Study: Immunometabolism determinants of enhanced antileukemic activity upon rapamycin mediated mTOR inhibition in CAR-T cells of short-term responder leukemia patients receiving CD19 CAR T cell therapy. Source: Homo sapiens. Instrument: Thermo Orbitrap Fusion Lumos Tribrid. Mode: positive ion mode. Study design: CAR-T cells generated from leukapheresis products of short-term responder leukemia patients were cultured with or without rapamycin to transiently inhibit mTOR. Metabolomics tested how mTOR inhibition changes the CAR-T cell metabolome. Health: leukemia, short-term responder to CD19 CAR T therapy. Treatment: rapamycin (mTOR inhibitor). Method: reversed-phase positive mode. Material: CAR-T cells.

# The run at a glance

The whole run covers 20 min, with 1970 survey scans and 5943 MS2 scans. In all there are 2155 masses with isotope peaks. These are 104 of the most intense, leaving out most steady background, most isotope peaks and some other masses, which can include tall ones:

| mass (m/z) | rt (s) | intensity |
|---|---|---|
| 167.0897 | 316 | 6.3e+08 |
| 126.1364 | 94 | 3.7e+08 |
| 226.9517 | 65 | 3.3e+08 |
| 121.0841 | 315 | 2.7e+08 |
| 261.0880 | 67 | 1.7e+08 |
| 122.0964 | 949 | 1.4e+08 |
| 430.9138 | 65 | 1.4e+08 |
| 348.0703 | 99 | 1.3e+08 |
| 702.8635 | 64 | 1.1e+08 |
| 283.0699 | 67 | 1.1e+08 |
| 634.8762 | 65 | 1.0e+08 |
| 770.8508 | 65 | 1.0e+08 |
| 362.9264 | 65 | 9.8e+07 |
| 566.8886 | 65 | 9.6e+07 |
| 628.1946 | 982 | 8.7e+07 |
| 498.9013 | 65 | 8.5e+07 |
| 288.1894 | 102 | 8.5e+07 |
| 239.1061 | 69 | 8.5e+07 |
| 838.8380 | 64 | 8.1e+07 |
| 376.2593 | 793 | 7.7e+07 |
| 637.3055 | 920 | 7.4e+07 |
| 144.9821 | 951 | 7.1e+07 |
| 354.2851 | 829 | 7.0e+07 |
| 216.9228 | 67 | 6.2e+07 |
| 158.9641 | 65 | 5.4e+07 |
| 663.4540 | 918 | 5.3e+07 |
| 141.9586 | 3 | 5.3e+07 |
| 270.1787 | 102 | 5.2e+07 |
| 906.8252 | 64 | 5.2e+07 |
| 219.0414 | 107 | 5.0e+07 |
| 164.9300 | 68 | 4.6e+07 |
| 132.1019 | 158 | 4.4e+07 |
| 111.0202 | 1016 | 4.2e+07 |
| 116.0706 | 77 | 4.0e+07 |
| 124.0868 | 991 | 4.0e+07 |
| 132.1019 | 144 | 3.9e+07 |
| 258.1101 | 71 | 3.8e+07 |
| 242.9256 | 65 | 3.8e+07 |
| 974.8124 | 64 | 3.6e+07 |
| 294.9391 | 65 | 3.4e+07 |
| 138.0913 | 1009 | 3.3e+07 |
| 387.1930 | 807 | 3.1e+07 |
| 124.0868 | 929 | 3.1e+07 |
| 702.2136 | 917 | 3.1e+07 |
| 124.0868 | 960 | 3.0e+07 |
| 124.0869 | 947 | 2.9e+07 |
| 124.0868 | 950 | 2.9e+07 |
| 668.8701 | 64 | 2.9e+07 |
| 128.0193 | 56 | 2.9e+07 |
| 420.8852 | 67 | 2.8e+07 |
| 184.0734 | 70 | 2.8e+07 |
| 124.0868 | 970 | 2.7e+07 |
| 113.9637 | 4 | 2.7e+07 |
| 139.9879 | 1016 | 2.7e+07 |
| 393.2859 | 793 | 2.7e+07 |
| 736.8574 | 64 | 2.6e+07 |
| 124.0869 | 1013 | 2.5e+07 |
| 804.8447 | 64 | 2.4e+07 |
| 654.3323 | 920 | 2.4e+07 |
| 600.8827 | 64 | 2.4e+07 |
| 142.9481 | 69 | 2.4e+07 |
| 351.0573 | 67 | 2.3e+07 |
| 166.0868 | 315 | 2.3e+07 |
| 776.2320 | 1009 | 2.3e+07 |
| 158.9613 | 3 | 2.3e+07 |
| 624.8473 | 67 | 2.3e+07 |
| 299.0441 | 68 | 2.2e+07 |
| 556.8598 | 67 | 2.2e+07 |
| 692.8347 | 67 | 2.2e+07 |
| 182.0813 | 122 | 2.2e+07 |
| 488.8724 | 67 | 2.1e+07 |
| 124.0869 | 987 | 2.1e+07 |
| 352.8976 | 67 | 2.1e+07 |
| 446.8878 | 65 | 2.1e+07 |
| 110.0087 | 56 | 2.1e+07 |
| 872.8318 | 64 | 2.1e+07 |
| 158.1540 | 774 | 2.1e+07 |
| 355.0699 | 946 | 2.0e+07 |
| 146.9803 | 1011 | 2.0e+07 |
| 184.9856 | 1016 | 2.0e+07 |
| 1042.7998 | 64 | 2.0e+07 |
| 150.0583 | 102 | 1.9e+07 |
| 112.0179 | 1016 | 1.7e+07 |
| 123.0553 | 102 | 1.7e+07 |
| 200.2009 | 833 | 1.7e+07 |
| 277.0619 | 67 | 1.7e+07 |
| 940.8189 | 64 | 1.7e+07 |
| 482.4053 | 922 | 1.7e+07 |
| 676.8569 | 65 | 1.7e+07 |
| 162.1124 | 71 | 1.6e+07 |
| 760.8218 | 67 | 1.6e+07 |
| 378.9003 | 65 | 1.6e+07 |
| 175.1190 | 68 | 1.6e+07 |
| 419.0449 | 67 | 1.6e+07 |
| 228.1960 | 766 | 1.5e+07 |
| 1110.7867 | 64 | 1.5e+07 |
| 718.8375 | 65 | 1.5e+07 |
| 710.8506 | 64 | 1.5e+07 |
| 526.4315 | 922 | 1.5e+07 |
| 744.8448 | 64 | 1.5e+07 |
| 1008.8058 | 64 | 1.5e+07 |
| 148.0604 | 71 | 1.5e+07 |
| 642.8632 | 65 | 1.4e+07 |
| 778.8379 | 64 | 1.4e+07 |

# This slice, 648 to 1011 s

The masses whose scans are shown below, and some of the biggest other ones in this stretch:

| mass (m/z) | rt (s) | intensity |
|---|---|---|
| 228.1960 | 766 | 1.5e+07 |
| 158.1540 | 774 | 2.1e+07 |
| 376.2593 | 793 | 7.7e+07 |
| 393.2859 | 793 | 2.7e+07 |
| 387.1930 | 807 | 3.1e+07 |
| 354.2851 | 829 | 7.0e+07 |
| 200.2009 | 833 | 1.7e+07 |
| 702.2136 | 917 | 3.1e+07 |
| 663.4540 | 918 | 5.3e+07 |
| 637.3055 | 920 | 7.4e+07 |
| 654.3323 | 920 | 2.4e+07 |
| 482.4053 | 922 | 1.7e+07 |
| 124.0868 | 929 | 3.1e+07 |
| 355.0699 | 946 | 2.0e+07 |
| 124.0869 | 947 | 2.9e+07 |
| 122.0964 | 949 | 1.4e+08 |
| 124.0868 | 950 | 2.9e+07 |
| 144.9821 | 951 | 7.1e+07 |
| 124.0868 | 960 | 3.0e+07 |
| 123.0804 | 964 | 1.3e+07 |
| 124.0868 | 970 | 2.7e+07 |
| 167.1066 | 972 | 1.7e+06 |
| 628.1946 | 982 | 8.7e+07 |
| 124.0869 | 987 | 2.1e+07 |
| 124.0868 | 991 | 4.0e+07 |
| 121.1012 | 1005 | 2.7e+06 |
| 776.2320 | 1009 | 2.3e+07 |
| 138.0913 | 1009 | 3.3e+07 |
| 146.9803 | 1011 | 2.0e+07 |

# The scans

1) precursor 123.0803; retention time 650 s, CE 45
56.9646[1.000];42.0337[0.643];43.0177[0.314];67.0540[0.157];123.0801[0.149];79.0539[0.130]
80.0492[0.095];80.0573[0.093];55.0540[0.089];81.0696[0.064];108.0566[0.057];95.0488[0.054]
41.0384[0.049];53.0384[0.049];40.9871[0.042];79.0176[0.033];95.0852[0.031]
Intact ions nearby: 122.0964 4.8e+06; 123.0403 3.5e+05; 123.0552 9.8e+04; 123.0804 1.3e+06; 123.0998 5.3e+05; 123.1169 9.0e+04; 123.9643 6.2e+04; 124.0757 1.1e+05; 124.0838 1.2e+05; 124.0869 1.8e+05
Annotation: Ion C8H11O+, likely [M+H]+ of C8H10O; structure open. Some main peaks are unassigned, so the spectrum may be mixed.

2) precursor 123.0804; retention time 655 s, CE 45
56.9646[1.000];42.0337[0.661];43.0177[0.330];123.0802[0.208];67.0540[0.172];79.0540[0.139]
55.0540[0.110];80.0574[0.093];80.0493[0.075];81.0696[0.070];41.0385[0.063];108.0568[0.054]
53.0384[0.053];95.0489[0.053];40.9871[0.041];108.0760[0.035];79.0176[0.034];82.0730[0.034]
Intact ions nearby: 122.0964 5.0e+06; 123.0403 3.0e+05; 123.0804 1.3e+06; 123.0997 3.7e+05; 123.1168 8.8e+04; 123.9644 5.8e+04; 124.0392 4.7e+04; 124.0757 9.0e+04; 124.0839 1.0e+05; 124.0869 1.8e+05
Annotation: Ion C8H11O+, likely [M+H]+ of C8H10O; structure open. Some main peaks are unassigned, so the spectrum may be mixed.

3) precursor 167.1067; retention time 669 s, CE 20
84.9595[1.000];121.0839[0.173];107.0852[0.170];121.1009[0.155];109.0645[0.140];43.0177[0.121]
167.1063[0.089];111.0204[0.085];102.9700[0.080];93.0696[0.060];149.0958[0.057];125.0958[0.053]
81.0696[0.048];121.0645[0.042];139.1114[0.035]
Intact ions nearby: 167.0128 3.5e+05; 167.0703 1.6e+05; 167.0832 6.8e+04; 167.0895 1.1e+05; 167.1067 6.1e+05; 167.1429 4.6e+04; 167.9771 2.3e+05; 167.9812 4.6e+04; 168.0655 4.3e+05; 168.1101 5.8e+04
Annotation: Ion C10H15O2+, likely [M+H]+ of C10H14O2; structure open. Some main peaks are unassigned, so the spectrum may be mixed. The spectrum may be mixed.

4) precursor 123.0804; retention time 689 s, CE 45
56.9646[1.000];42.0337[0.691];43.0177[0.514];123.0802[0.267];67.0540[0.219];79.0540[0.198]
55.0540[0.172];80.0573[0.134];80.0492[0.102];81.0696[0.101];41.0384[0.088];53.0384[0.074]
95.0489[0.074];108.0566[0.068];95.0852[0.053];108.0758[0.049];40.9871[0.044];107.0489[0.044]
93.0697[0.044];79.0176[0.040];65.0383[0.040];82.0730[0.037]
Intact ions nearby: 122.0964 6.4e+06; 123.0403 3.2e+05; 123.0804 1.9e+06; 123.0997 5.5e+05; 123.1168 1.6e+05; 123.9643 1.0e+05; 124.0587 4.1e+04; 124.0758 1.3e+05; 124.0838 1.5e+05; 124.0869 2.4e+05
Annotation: Ion C8H11O+, likely [M+H]+ of C8H10O; structure open. Some main peaks are unassigned, so the spectrum may be mixed.

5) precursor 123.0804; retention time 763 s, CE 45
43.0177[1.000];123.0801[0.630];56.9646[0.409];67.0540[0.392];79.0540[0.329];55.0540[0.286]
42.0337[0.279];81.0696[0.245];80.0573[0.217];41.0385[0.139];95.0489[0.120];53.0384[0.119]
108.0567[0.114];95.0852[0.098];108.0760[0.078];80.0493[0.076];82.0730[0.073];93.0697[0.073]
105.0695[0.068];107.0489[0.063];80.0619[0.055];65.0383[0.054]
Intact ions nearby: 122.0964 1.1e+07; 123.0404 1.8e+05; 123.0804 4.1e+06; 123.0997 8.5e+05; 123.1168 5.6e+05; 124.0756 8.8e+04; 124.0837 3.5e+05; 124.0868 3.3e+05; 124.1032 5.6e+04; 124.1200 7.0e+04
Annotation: Ion C8H11O+, likely [M+H]+ of C8H10O; structure open. Estimated probability 0.75.
Peaks:
  123.0801 = C8H11O+ (precursor)
  108.0567 = C7H8O+•
  107.0489 = C7H7O+
  105.0695 = C8H9+
  95.0852 = C7H11+
  95.0489 = C6H7O+
  93.0697 = C7H9+
  81.0696 = C6H9+
  79.0540 = C6H7+
  67.0540 = C5H7+
  65.0383 = C5H5+
  55.0540 = C4H7+
  53.0384 = C4H5+
  43.0177 = C2H3O+
  41.0385 = C3H5+

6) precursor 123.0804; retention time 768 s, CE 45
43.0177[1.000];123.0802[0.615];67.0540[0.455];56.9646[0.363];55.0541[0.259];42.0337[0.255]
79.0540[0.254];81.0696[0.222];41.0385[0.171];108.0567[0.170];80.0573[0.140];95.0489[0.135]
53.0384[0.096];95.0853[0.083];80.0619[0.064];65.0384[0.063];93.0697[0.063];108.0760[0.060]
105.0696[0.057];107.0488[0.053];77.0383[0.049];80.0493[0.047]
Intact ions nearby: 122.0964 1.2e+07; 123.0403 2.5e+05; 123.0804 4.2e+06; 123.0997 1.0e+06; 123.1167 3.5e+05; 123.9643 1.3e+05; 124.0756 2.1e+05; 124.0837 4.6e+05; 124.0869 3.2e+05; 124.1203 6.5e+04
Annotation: Ion C8H11O+, likely [M+H]+ of C8H10O; structure open. Estimated probability 0.75.
Peaks:
  123.0802 = C8H11O+ (precursor)
  108.0567 = C7H8O+•
  107.0488 = C7H7O+
  105.0696 = C8H9+
  95.0853 = C7H11+
  95.0489 = C6H7O+
  93.0697 = C7H9+
  81.0696 = C6H9+
  79.0540 = C6H7+
  77.0383 = C6H5+
  67.0540 = C5H7+
  65.0384 = C5H5+
  55.0541 = C4H7+
  53.0384 = C4H5+
  43.0177 = C2H3O+
  41.0385 = C3H5+

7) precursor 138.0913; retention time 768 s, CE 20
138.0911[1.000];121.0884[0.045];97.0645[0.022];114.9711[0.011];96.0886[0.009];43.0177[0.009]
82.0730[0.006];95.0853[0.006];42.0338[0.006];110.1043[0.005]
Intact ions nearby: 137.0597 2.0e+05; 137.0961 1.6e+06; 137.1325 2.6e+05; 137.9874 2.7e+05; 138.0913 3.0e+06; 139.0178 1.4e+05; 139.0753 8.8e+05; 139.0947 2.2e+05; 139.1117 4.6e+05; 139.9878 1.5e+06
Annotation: Ion formula probably C8H12NO+. Estimated probability 0.83.
Peaks:
  138.0911 = C8H12NO+ (precursor)
  121.0884 = C8H11N+•
  97.0645 = C6H9O+
  95.0853 = C7H11+
  43.0177 = C2H3O+
  42.0338 = C2H4N+

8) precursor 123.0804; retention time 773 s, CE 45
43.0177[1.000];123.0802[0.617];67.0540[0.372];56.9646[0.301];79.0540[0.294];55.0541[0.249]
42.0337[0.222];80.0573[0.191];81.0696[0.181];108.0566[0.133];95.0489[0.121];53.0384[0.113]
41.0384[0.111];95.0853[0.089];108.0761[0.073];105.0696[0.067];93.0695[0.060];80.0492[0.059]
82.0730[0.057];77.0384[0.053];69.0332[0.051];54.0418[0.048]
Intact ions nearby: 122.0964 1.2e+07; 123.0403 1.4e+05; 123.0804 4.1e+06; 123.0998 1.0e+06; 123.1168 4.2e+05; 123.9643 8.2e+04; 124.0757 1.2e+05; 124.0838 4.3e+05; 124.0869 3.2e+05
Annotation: Ion C8H11O+, likely [M+H]+ of C8H10O; structure open. Estimated probability 0.75.
Peaks:
  123.0802 = C8H11O+ (precursor)
  108.0566 = C7H8O+•
  105.0696 = C8H9+
  95.0853 = C7H11+
  95.0489 = C6H7O+
  93.0695 = C7H9+
  81.0696 = C6H9+
  79.0540 = C6H7+
  77.0384 = C6H5+
  69.0332 = C4H5O+
  67.0540 = C5H7+
  55.0541 = C4H7+
  53.0384 = C4H5+
  43.0177 = C2H3O+
  41.0384 = C3H5+

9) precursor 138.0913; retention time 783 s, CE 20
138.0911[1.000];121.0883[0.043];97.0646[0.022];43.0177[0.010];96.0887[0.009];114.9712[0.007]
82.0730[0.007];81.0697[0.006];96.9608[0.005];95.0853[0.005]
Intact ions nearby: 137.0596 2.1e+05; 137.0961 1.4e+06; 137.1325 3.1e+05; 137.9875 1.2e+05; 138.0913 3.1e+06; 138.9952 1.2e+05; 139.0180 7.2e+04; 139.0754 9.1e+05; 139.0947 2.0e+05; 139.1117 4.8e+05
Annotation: Ion formula probably C8H12NO+. Estimated probability 0.82.
Peaks:
  138.0911 = C8H12NO+ (precursor)
  121.0883 = C8H11N+•
  97.0646 = C6H9O+
  95.0853 = C7H11+
  81.0697 = C6H9+
  43.0177 = C2H3O+

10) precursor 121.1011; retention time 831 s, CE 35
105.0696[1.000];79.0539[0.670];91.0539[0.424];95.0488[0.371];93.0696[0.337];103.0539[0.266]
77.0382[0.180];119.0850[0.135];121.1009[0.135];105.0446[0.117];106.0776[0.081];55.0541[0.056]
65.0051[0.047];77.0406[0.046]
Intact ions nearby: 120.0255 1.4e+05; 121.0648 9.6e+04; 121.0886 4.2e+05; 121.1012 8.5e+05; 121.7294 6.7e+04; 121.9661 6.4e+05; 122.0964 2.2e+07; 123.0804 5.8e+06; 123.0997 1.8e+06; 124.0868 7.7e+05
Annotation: The ion is C9H13+. Estimated probability 1.00.
Peaks:
  121.1009 = C9H13+ (precursor)
  105.0696 = C8H9+
  93.0696 = C7H9+
  91.0539 = C7H7+
  79.0539 = C6H7+
  77.0382 = C6H5+
  55.0541 = C4H7+

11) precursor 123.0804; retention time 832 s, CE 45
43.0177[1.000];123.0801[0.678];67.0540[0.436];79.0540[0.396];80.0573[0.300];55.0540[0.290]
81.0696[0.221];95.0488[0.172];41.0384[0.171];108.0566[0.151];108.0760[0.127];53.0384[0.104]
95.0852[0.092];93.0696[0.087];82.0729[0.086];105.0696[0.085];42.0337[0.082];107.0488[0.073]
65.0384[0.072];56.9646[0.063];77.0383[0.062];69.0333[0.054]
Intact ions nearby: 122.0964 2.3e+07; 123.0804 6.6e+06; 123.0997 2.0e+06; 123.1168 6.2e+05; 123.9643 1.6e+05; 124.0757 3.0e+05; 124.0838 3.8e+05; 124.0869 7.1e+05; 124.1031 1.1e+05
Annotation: The ion is C8H11O+. Estimated probability 1.00.
Peaks:
  123.0801 = C8H11O+ (precursor)
  108.0566 = C7H8O+•
  107.0488 = C7H7O+
  105.0696 = C8H9+
  95.0852 = C7H11+
  95.0488 = C6H7O+
  93.0696 = C7H9+
  81.0696 = C6H9+
  79.0540 = C6H7+
  77.0383 = C6H5+
  69.0333 = C4H5O+
  67.0540 = C5H7+
  65.0384 = C5H5+
  55.0540 = C4H7+
  53.0384 = C4H5+
  43.0177 = C2H3O+
  41.0384 = C3H5+

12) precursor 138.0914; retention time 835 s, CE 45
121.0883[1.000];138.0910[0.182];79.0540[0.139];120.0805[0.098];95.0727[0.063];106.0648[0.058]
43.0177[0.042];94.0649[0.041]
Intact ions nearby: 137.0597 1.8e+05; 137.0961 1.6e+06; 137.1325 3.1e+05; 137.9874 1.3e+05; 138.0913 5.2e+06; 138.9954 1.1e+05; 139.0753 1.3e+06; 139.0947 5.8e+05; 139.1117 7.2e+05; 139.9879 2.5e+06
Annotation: The ion is C8H12NO+. Estimated probability 1.00.
Chance of each structure:
  0.17 2,4,6-Trimethylpyridine 1-oxide, Cc1cc(C)[n+]([O-])c(C)c1 as [M+H]+
  0.06 1-hydroxy-2,3,6-trimethylpyridin-1-ium, Cc1ccc(C)[n+](O)c1C as [M]+
  0.77 none of these
Peaks:
  138.0910 = C8H12NO+ (precursor)
  121.0883 = C8H11N+•
  120.0805 = C8H10N+
  106.0648 = C7H8N+
  94.0649 = C6H8N+
  79.0540 = C6H7+
  43.0177 = C2H3O+

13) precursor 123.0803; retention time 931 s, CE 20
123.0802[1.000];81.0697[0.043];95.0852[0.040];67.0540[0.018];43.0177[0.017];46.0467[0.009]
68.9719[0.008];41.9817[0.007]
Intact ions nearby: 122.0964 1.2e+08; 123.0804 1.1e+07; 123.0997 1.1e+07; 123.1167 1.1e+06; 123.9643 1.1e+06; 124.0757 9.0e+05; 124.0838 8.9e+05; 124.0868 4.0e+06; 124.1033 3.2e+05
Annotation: Ion C8H11O+, likely [M+H]+ of C8H10O; structure open. Estimated probability 0.81. The spectrum may be mixed.
Chance of each structure for C8H10O [M+H]+:
  0.09 2-Methylbenzyl alcohol, Cc1ccccc1CO
  0.04 3-methylbenzyl alcohol, Cc1cccc(CO)c1
  0.04 2-Phenylethanol, OCCc1ccccc1
  0.03 1-Phenylethanol, CC(O)c1ccccc1
  0.80 none of these
Peaks:
  123.0802 = C8H11O+ (precursor)
  95.0852 = C7H11+
  81.0697 = C6H9+
  67.0540 = C5H7+
  43.0177 = C2H3O+

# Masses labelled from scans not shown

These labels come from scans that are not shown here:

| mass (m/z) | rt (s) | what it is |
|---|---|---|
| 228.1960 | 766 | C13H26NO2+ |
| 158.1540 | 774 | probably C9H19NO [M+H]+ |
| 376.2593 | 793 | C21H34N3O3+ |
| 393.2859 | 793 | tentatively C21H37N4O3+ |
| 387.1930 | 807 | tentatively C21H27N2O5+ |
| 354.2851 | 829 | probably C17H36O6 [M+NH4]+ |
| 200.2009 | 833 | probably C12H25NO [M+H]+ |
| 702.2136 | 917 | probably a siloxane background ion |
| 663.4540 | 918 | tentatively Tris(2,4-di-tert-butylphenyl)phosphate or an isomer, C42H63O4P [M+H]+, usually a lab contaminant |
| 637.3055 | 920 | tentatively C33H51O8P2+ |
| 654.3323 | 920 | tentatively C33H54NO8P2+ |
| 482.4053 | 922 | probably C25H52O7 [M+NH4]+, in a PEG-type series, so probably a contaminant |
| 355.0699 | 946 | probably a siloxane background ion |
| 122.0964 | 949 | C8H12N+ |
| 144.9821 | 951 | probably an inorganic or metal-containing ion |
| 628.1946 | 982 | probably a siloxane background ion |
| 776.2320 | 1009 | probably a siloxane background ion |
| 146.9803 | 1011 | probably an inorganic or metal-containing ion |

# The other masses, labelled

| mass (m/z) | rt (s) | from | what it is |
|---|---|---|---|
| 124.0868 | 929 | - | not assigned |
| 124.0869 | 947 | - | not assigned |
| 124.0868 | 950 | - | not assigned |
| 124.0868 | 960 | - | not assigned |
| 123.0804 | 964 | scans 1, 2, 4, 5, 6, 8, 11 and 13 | probably C8H10O [M+H]+ (the spectrum may be mixed) |
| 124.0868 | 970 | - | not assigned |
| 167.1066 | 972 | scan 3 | probably C10H14O2 [M+H]+ (the spectrum may be mixed) |
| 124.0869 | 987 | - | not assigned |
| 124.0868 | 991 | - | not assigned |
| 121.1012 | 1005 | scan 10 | C9H13+ |
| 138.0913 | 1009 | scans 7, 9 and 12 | tentatively C8H12NO+ |